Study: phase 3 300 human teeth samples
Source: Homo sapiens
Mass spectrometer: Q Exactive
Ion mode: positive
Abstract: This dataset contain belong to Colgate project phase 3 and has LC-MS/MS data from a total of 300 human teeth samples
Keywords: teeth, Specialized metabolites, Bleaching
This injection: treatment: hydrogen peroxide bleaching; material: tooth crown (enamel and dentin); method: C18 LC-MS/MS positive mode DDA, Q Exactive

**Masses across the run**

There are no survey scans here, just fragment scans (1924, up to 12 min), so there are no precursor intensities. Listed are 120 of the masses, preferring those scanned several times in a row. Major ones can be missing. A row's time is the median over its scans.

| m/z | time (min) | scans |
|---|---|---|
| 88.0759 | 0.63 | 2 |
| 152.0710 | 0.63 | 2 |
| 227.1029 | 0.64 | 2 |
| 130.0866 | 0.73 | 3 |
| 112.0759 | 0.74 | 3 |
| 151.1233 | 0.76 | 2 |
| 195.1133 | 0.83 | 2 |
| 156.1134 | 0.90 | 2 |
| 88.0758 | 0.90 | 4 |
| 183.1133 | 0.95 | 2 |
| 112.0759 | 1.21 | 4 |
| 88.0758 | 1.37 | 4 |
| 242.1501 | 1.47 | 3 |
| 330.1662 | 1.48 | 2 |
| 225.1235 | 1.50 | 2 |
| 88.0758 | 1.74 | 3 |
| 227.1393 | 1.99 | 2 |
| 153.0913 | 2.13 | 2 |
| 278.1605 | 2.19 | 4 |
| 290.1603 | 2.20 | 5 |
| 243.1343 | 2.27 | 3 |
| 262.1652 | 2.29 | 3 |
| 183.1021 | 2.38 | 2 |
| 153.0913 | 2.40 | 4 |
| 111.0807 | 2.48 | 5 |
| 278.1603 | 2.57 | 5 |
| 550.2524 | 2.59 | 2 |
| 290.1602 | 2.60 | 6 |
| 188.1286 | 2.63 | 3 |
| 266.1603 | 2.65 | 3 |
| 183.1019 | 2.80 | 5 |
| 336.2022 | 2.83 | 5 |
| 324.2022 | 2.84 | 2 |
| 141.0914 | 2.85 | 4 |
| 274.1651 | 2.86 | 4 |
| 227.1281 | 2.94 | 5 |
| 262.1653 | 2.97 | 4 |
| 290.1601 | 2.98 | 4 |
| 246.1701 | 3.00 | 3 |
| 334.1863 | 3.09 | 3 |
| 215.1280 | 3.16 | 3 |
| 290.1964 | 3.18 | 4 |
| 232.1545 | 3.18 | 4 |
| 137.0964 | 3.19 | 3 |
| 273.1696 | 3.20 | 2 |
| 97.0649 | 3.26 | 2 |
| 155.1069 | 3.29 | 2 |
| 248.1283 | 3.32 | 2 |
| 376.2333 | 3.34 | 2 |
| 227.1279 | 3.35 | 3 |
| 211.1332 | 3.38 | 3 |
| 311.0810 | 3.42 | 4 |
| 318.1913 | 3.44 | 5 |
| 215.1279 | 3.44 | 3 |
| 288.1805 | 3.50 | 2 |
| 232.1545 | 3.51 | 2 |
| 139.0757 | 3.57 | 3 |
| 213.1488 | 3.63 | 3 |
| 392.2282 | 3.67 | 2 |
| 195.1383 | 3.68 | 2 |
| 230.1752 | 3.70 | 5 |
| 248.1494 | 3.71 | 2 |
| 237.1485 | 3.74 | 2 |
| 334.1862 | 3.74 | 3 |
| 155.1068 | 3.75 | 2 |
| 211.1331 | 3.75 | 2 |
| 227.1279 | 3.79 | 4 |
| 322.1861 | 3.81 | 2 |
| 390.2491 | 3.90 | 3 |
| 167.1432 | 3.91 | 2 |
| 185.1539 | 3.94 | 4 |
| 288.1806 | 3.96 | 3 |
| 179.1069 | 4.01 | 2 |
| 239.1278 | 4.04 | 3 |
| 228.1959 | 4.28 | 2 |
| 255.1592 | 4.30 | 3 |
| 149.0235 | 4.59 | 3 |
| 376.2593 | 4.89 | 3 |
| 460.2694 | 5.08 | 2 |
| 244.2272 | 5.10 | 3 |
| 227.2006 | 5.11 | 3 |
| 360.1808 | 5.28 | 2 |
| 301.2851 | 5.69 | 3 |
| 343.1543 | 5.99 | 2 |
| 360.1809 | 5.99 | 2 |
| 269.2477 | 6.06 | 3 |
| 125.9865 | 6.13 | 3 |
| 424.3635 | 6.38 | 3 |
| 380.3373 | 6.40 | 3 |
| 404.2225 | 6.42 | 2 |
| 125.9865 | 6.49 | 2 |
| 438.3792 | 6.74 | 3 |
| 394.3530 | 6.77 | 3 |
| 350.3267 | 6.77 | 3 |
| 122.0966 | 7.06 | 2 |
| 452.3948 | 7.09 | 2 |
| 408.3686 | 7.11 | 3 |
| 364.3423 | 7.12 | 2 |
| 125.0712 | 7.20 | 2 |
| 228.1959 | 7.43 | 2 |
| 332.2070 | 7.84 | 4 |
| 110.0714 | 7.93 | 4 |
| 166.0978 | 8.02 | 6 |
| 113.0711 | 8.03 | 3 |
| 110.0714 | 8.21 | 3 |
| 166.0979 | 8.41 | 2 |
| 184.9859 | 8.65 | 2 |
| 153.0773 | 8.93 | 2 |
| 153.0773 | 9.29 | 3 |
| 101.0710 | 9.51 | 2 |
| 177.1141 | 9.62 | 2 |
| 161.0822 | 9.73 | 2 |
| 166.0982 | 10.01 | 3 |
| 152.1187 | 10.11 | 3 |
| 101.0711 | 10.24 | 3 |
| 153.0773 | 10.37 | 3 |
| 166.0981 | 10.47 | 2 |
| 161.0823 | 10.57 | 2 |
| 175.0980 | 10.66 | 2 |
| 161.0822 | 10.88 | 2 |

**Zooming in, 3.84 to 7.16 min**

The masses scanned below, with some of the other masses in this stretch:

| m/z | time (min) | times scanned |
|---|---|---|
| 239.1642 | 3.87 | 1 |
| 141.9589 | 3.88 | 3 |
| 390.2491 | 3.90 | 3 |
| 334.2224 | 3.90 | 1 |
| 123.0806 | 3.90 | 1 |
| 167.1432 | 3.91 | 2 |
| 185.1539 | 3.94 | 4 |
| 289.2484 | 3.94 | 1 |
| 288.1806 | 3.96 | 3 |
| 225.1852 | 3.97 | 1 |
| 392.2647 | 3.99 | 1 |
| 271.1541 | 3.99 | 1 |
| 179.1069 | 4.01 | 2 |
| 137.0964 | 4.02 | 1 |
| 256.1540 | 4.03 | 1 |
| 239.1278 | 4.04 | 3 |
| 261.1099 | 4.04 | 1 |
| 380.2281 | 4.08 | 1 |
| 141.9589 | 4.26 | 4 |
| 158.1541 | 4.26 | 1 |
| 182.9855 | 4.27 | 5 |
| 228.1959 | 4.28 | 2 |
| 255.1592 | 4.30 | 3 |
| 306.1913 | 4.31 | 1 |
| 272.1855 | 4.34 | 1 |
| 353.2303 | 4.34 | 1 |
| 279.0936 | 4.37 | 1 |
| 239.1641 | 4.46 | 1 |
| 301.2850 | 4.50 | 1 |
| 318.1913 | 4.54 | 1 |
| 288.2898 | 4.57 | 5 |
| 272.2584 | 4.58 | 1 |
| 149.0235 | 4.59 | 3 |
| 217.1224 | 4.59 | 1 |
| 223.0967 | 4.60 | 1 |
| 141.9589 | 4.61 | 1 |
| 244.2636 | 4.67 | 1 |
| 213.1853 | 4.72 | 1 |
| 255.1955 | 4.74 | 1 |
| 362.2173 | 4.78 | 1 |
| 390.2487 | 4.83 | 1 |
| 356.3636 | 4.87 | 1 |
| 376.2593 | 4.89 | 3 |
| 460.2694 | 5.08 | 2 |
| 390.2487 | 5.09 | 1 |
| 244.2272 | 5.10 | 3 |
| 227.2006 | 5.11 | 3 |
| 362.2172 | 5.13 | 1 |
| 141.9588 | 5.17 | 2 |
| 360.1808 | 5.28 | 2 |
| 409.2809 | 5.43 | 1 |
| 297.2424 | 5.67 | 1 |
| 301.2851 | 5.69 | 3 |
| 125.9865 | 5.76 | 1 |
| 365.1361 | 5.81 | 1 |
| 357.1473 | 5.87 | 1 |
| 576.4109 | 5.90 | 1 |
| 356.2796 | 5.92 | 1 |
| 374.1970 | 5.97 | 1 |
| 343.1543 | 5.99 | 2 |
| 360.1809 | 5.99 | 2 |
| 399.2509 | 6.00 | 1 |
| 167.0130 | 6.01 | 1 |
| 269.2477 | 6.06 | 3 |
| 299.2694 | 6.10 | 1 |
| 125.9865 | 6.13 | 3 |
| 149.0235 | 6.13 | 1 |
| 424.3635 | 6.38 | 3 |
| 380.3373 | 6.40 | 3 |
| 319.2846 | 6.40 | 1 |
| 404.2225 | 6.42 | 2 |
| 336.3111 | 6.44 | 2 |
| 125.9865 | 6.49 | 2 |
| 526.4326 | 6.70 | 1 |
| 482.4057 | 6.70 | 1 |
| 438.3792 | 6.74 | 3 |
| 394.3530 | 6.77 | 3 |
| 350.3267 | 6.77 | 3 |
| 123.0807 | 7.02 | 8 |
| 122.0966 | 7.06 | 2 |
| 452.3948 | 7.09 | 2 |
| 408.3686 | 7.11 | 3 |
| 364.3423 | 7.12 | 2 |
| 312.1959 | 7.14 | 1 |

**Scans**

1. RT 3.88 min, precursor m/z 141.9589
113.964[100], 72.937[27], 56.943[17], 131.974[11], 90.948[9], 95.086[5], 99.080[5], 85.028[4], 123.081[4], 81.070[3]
Probably not a sample metabolite as such: iron adduct ion, FeC3H4NO2+. Confidence 0.97.

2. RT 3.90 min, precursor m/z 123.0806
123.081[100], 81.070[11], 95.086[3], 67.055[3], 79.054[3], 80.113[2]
Likely formula C8H10O ([M+H]+, ion C8H11O+). Confidence 0.88.
Annotated peaks: m/z 67.055 C5H7+ (loss of C3H4O); m/z 79.054 C6H7+ (loss of C2H4O); m/z 81.070 C6H9+ (loss of C2H2O); m/z 95.086 C7H11+ (loss of CO); m/z 123.081 precursor
Ranked candidates for C8H10O [M+H]+: 2-Phenylethanol, OCCc1ccccc1: 0.05; 2-Methylbenzyl alcohol, Cc1ccccc1CO: 0.04; 2,6-Xylenol, Cc1cccc(C)c1O: 0.04; 1-Phenylethanol, CC(O)c1ccccc1: 0.03; something else: 0.84

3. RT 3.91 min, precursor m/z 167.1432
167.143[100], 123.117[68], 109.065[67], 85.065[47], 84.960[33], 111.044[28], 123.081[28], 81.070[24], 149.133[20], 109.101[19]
Likely formula C11H18O ([M+H]+, ion C11H19O+). Confidence 0.76.
Annotated peaks: m/z 81.070 C6H9+ (loss of C5H10O); m/z 85.065 C5H9O+ (loss of C6H10); m/z 109.065 C7H9O+ (loss of C4H10); m/z 109.101 C8H13+ (loss of C3H6O); m/z 123.081 C8H11O+ (loss of C3H8); m/z 123.117 C9H15+ (loss of C2H4O); m/z 149.133 C11H17+ (loss of H2O); m/z 167.143 precursor
Ranked candidates for C11H18O [M+H]+: 2,6,6-Trimethyl-1-cyclohexene-1-acetaldehyde, CC1=C(CC=O)C(C)(C)CCC1: 0.29; 3-methyl-6-prop-1-en-2-ylcycloheptan-1-one, C=C(C)C1CCC(C)CC(=O)C1: 0.05; 1,6,7,7-tetramethylbicyclo[2.2.1]heptan-2-one, CC1CC2CC(=O)C1(C)C2(C)C: 0.04; CC(C)=CC1C(CC=O)C1(C)C: 0.04; 1,4,7,7-tetramethylbicyclo[2.2.1]heptan-2-one, CC12CCC(C)(C(=O)C1)C2(C)C: 0.03; something else: 0.55

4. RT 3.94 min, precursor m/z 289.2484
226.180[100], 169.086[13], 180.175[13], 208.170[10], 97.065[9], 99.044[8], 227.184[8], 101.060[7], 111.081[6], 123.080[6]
Ranked ion formulas (unconfirmed): C15H33N2O3+, score 0.45. Fragments with one fitting formula: 101.060 C5H9O2+.

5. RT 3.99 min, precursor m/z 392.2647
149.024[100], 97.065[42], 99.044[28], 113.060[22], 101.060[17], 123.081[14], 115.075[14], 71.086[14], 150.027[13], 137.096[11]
Likely formula C19H34O7 ([M+NH4]+, ion C19H38NO7+). Confidence 0.88.
Annotated peaks: m/z 71.086 C5H11+; m/z 97.065 C6H9O+; m/z 99.044 C5H7O2+; m/z 101.060 C5H9O2+; m/z 113.060 C6H9O2+; m/z 115.075 C6H11O2+; m/z 123.081 C8H11O+; m/z 137.096 C9H13O+; m/z 149.024 C8H5O3+

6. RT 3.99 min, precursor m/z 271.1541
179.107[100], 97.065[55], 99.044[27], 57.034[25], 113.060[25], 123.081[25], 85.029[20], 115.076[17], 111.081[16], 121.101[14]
Likely formula C14H22O5 ([M+H]+, ion C14H23O5+). Confidence 0.88.
Annotated peaks: m/z 57.034 C3H5O+; m/z 85.029 C4H5O2+; m/z 97.065 C6H9O+; m/z 99.044 C5H7O2+; m/z 111.081 C7H11O+; m/z 113.060 C6H9O2+; m/z 115.076 C6H11O2+; m/z 121.101 C9H13+; m/z 123.081 C8H11O+; m/z 179.107 C11H15O2+ (loss of C3H8O3)

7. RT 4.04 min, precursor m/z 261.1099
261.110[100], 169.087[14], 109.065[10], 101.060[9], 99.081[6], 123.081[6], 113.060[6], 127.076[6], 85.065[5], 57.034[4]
Likely formula C13H18O4 ([M+Na]+, ion C13H18NaO4+). This scan alone may not settle the call. Confidence 0.75.
Annotated peaks: m/z 57.034 C3H5O+; m/z 85.065 C5H9O+; m/z 99.081 C6H11O+; m/z 101.060 C5H9O2+; m/z 109.065 C7H9O+; m/z 113.060 C6H9O2+; m/z 123.081 C8H11O+; m/z 127.076 C7H11O2+; m/z 169.087 C9H13O3+ (loss of C4H5NaO); m/z 261.110 precursor

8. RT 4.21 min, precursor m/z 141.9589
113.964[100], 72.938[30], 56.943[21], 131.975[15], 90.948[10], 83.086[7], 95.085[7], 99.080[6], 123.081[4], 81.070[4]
Probably not a sample metabolite as such: iron adduct ion, FeC3H4NO2+. Confidence 0.97.

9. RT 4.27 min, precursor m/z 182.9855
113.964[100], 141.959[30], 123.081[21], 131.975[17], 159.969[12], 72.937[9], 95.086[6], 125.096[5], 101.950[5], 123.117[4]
Reads as inorganic or metal-containing ion. Confidence 0.80.

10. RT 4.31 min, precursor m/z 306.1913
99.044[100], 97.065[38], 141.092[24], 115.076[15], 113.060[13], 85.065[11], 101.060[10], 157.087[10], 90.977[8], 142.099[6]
Likely formula C14H24O6 ([M+NH4]+, ion C14H28NO6+). Confidence 0.82.
Annotated peaks: m/z 85.065 C5H9O+; m/z 97.065 C6H9O+; m/z 99.044 C5H7O2+; m/z 101.060 C5H9O2+; m/z 113.060 C6H9O2+; m/z 115.076 C6H11O2+; m/z 141.092 C8H13O2+; m/z 157.087 C8H13O3+

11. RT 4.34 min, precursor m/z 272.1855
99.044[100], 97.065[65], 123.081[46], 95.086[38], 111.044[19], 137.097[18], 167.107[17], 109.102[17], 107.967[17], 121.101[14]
Tentative composition C14H26NO4+. This ion alone may not settle the call. Confidence 0.84.
Annotated peaks: m/z 95.086 C7H11+; m/z 97.065 C6H9O+; m/z 99.044 C5H7O2+; m/z 109.102 C8H13+; m/z 111.044 C6H7O2+; m/z 121.101 C9H13+; m/z 123.081 C8H11O+; m/z 137.097 C9H13O+; m/z 167.107 C10H15O2+

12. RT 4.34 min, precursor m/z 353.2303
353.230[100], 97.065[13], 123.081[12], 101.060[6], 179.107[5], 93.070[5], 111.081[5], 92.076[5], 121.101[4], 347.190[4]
Tentative composition C15H33N2O7+. This ion alone may not settle the call. Confidence 0.53.
Annotated peaks: m/z 93.070 C7H9+; m/z 97.065 C6H9O+; m/z 101.060 C5H9O2+; m/z 111.081 C7H11O+; m/z 121.101 C9H13+; m/z 123.081 C8H11O+; m/z 179.107 C11H15O2+; m/z 353.230 precursor

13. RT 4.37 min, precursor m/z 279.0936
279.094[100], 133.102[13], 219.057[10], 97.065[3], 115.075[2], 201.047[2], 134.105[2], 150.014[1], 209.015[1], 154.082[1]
Ion formula C18H16OP+; adduct and structure open.

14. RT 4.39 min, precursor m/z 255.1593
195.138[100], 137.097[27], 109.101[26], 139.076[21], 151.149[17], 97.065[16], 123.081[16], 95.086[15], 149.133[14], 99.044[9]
Likely formula C14H22O4 ([M+H]+, ion C14H23O4+). Confidence 0.87.
Annotated peaks: m/z 95.086 C7H11+; m/z 97.065 C6H9O+; m/z 99.044 C5H7O2+; m/z 109.101 C8H13+; m/z 123.081 C8H11O+; m/z 137.097 C9H13O+; m/z 139.076 C8H11O2+; m/z 149.133 C11H17+; m/z 151.149 C11H19+; m/z 195.138 C12H19O2+ (loss of C2H4O2)

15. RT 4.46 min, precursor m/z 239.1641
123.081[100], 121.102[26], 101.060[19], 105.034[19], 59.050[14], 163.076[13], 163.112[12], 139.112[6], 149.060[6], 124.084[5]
Likely formula C14H22O3 ([M+H]+, ion C14H23O3+). Confidence 0.84.
Annotated peaks: m/z 59.050 C3H7O+; m/z 101.060 C5H9O2+; m/z 105.034 C7H5O+; m/z 121.102 C9H13+; m/z 123.081 C8H11O+; m/z 139.112 C9H15O+; m/z 163.112 C11H15O+ (loss of C3H8O2)

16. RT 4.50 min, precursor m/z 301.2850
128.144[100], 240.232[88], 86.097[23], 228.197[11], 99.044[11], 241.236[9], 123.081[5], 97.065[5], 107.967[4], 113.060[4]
Tentative composition C17H37N2O2+. Confidence 0.75.
Annotated peaks: m/z 86.097 C5H12N+; m/z 97.065 C6H9O+; m/z 99.044 C5H7O2+; m/z 113.060 C6H9O2+; m/z 123.081 C8H11O+; m/z 128.144 C8H18N+; m/z 228.197 C13H26NO2+ (loss of C4H11N); m/z 240.232 C15H30NO+ (loss of C2H7NO)

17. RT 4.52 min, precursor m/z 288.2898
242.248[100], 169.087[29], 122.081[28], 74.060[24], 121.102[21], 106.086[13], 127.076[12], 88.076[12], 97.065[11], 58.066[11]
Tentative composition C17H38NO2+. Confidence 0.89.
Annotated peaks: m/z 58.066 C3H8N+; m/z 74.060 C3H8NO+; m/z 88.076 C4H10NO+; m/z 97.065 C6H9O+; m/z 106.086 C4H12NO2+; m/z 121.102 C9H13+; m/z 242.248 C15H32NO+ (loss of C2H6O)

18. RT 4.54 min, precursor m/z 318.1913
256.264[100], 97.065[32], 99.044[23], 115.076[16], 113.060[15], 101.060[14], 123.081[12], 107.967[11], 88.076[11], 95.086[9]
Likely formula C15H24O6 ([M+NH4]+, ion C15H28NO6+). This scan alone may not settle the call. Confidence 0.77.
Annotated peaks: m/z 95.086 C7H11+; m/z 97.065 C6H9O+; m/z 99.044 C5H7O2+; m/z 101.060 C5H9O2+; m/z 113.060 C6H9O2+; m/z 115.076 C6H11O2+; m/z 123.081 C8H11O+

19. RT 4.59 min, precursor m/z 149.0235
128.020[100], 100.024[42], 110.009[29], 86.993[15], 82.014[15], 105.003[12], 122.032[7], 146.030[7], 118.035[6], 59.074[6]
Ion formula C8H5O3+; adduct and structure open. This scan alone may not settle the call. Much of the strong signal is not assigned to this ion.

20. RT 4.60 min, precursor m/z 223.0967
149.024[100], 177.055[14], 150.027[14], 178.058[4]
Likely Diethyl phthalate, CCOC(=O)c1ccccc1C(=O)OCC (C12H14O4, [M+H]+). Confidence 0.86.
Annotated peaks: m/z 149.024 C8H5O3+ (loss of C4H10O); m/z 177.055 C10H9O3+ (loss of C2H6O)
Ranked candidates for C12H14O4 [M+H]+: Diethyl phthalate, CCOC(=O)c1ccccc1C(=O)OCC: 0.86; something else: 0.14

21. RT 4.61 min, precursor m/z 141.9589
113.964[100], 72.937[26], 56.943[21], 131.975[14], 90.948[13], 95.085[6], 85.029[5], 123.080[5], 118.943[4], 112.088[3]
Reads as inorganic or metal-containing ion. Confidence 0.80.

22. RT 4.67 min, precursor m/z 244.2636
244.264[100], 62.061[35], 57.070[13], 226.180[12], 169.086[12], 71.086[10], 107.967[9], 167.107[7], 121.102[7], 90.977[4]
Likely formula C15H33NO ([M+H]+, ion C15H34NO+).

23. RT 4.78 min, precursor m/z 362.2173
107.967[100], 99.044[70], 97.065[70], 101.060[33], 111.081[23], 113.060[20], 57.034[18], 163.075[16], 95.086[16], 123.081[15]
Tentative composition C17H32NO7+. Confidence 0.67.
Annotated peaks: m/z 57.034 C3H5O+; m/z 95.086 C7H11+; m/z 97.065 C6H9O+; m/z 99.044 C5H7O2+; m/z 101.060 C5H9O2+; m/z 111.081 C7H11O+; m/z 113.060 C6H9O2+; m/z 123.081 C8H11O+; m/z 163.075 C10H11O2+

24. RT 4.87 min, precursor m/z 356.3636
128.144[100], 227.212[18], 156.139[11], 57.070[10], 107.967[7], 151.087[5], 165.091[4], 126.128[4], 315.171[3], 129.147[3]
Tentative composition C21H46N3O+. Confidence 0.55.
Annotated peaks: m/z 57.070 C4H9+; m/z 128.144 C8H18N+; m/z 156.139 C9H18NO+; m/z 227.212 C13H27N2O+

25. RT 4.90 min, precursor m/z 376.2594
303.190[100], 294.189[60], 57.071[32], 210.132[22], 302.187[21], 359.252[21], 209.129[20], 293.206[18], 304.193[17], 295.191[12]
Ion formula C21H34N3O3+; adduct and structure open. This scan alone may not settle the call. Much of the strong signal is not assigned to this ion.

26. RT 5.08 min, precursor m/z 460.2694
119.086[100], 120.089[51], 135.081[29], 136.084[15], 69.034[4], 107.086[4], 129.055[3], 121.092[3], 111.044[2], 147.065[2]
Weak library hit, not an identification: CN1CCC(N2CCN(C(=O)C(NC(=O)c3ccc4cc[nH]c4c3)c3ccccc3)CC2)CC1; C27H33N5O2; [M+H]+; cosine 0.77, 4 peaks. Fragments with one fitting formula: 135.081 C9H11O+, 119.086 C9H11+.

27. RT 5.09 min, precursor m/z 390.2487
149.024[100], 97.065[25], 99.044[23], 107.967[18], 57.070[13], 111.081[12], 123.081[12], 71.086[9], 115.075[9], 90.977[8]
Tentative composition C19H36NO7+. Confidence 0.81.
Annotated peaks: m/z 57.070 C4H9+; m/z 71.086 C5H11+; m/z 97.065 C6H9O+; m/z 99.044 C5H7O2+; m/z 111.081 C7H11O+; m/z 115.075 C6H11O2+; m/z 123.081 C8H11O+; m/z 149.024 C8H5O3+

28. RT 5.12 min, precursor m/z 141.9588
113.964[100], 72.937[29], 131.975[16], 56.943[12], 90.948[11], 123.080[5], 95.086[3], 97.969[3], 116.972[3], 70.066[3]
Reads as inorganic or metal-containing ion. Confidence 0.80.

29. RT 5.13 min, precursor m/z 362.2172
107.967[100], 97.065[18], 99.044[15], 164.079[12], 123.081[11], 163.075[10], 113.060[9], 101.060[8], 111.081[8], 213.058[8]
Tentative composition C17H32NO7+. This scan alone may not settle the call. Much of the strong signal is not assigned to this ion.

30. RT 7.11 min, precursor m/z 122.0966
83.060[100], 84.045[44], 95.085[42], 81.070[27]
Tentative composition C8H12N+. Much of the strong signal is not assigned to this ion.

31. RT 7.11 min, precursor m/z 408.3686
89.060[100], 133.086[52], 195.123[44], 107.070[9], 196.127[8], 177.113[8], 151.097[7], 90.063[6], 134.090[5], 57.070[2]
Tentatively 2-[2-[2-(2-tetradecoxyethoxy)ethoxy]ethoxy]ethanol, CCCCCCCCCCCCCCOCCOCCOCCOCCO or a related isomer (C22H46O5, [M+NH4]+). Confidence 0.65. Likely class: Organooxygen compounds.
Annotated peaks: m/z 107.070 C4H11O3+; m/z 151.097 C6H15O4+; m/z 195.123 C8H19O5+

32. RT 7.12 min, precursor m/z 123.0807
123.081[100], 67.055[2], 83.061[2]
Likely formula C8H10O ([M+H]+, ion C8H11O+). This scan alone may not settle the call. Confidence 0.90.
Annotated peaks: m/z 67.055 C5H7+ (loss of C3H4O); m/z 123.081 precursor
Ranked candidates for C8H10O [M+H]+: 2-Phenylethanol, OCCc1ccccc1: 0.15; 4-Ethylphenol, CCc1ccc(O)cc1: 0.05; 2,6-Xylenol, Cc1cccc(C)c1O: 0.04; 2-Methylbenzyl alcohol, Cc1ccccc1CO: 0.04; 3,4-Xylenol, Cc1ccc(O)cc1C: 0.03; something else: 0.69

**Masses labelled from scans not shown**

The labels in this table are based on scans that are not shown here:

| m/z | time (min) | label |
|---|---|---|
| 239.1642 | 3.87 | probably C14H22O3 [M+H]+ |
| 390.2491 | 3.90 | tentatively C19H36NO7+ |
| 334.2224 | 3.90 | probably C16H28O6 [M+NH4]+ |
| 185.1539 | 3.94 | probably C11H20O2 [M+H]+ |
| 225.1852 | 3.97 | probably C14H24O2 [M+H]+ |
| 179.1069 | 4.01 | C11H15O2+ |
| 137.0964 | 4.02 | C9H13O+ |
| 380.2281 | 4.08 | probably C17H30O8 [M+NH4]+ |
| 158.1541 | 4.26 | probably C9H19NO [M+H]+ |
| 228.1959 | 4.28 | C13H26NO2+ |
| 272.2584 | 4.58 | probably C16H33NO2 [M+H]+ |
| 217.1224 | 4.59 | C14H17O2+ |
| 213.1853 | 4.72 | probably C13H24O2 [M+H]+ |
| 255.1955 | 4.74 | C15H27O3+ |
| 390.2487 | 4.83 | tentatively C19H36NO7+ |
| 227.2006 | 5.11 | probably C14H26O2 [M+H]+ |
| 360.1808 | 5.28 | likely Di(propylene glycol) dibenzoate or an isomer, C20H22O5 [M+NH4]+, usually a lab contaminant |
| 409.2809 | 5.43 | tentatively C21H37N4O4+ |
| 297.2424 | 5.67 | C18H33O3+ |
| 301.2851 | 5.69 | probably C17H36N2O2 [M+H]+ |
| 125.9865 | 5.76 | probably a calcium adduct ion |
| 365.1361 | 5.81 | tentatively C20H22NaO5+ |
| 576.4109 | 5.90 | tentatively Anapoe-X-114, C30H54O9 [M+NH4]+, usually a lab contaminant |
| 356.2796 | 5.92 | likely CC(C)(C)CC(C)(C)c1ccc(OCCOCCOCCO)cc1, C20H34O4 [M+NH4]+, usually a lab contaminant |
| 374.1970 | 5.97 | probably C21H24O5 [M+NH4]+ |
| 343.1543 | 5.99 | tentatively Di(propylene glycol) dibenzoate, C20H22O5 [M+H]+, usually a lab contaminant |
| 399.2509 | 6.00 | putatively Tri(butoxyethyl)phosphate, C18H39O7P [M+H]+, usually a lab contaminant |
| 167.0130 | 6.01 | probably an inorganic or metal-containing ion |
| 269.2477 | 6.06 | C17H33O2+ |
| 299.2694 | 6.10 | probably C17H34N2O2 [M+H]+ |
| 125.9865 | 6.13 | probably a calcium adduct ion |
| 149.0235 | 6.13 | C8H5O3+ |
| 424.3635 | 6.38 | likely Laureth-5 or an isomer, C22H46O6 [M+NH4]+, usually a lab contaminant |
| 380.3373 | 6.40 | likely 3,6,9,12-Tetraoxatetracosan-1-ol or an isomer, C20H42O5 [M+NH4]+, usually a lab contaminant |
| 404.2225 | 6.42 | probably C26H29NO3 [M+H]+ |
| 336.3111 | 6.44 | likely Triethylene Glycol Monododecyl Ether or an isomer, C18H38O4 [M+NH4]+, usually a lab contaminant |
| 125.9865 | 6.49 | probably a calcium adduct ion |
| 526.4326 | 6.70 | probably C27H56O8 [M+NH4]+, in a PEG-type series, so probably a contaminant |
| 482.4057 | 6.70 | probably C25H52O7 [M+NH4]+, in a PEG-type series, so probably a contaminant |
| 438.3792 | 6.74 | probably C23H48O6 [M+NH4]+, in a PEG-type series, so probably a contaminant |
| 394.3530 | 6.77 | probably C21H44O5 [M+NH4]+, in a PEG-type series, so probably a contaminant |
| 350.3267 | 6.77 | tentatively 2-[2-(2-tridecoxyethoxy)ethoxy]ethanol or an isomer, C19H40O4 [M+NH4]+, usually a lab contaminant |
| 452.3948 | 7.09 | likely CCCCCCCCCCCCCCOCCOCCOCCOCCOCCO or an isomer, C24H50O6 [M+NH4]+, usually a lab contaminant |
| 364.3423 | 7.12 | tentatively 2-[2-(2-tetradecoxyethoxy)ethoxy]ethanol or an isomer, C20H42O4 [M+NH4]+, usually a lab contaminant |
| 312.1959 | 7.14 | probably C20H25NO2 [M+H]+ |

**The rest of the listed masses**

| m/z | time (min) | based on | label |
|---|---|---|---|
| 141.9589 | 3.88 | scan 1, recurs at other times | probably an iron adduct ion (perhaps background, or a peak's tail) |
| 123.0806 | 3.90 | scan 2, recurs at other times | probably C8H10O [M+H]+ (perhaps background, or a peak's tail) |
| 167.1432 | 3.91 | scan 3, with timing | probably [M+H-H2O]+ of the molecule that gives 185.1539 (C11H20O2) |
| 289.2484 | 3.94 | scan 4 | not assigned |
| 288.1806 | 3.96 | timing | probably [M+NH4]+ of the molecule that gives 271.1541 (C14H22O5) |
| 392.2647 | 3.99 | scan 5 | probably C19H34O7 [M+NH4]+ |
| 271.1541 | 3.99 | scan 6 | probably C14H22O5 [M+H]+ |
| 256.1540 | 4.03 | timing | probably [M+NH4]+ of the molecule that gives 261.1099 (C13H18O4) |
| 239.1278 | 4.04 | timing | probably [M+H]+ of the molecule that gives 261.1099 (C13H18O4) |
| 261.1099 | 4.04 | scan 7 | probably C13H18O4 [M+Na]+ |
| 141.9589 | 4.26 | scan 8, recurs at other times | probably an iron adduct ion (perhaps background, or a peak's tail) |
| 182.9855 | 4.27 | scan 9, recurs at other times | probably an inorganic or metal-containing ion (perhaps background, or a peak's tail) |
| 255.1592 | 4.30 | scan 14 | probably C14H22O4 [M+H]+ |
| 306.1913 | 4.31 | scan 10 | probably C14H24O6 [M+NH4]+ |
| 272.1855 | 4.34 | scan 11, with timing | probably [M+NH4]+ of the molecule that gives 255.1592 (C14H22O4) |
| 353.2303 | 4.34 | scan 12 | tentatively C15H33N2O7+ |
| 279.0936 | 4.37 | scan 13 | probably C18H16OP+ |
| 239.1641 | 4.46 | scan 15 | probably C14H22O3 [M+H]+ |
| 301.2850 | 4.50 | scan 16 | tentatively C17H37N2O2+ |
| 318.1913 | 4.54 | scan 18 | probably C15H24O6 [M+NH4]+ |
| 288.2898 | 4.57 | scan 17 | tentatively C17H38NO2+ |
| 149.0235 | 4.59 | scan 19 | probably C8H5O3+ (the spectrum may be mixed) |
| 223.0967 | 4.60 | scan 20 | likely Diethyl phthalate, C12H14O4 [M+H]+, usually a lab contaminant |
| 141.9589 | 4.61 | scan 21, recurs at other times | probably an inorganic or metal-containing ion (perhaps background, or a peak's tail) |
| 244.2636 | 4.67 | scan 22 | probably C15H33NO [M+H]+ |
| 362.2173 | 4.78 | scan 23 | tentatively C17H32NO7+ |
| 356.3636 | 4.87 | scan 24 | tentatively C21H46N3O+ |
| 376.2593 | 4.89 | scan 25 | probably C21H34N3O3+ (the spectrum may be mixed) |
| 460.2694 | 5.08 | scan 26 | not assigned |
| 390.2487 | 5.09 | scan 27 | tentatively C19H36NO7+ |
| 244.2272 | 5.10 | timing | probably [M+NH4]+ of the molecule that gives 227.2006 (C14H26O2) |
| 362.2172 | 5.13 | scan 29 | tentatively C17H32NO7+ (the spectrum may be mixed) |
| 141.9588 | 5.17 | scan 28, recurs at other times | probably an inorganic or metal-containing ion (perhaps background, or a peak's tail) |
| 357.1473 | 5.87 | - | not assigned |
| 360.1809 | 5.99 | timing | probably [M+NH4]+ of the molecule that gives 343.1543 (tentatively Di(propylene glycol) dibenzoate), usually a lab contaminant |
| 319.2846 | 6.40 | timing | probably [M+H]+ of the molecule that gives 336.3111 (likely Triethylene Glycol Monododecyl Ether or an isomer), usually a lab contaminant |
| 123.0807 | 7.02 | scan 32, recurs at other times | probably C8H10O [M+H]+ (perhaps background, or a peak's tail) |
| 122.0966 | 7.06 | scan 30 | tentatively C8H12N+ (the spectrum may be mixed) |
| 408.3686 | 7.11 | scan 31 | tentatively 2-[2-[2-(2-tetradecoxyethoxy)ethoxy]ethoxy]ethanol or an isomer, C22H46O5 [M+NH4]+, usually a lab contaminant |

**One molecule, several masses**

- At 3.94 min, 2 masses probably come from one molecule, C11H20O2: 185.1539 [M+H]+ and 167.1432 [M+H-H2O]+.
- At 3.99 min, 2 masses probably come from one molecule, C14H22O5: 271.1541 [M+H]+ and 288.1806 [M+NH4]+.
- At 4.04 min, 3 masses probably come from one molecule, C13H18O4: 261.1099 [M+Na]+, 239.1278 [M+H]+ and 256.1540 [M+NH4]+.
- At 4.30 min, 2 masses probably come from one molecule, C14H22O4: 255.1592 [M+H]+ and 272.1855 [M+NH4]+.
- At 5.11 min, 2 masses probably come from one molecule, C14H26O2: 227.2006 [M+H]+ and 244.2272 [M+NH4]+.
- At 5.99 min, 2 masses probably come from one molecule, tentatively Di(propylene glycol) dibenzoate (C20H22O5), usually a lab contaminant: 343.1543 [M+H]+ and 360.1809 [M+NH4]+.
- At 6.44 min, 2 masses probably come from one molecule, likely Triethylene Glycol Monododecyl Ether or an isomer (C18H38O4), usually a lab contaminant: 336.3111 [M+NH4]+ and 319.2846 [M+H]+.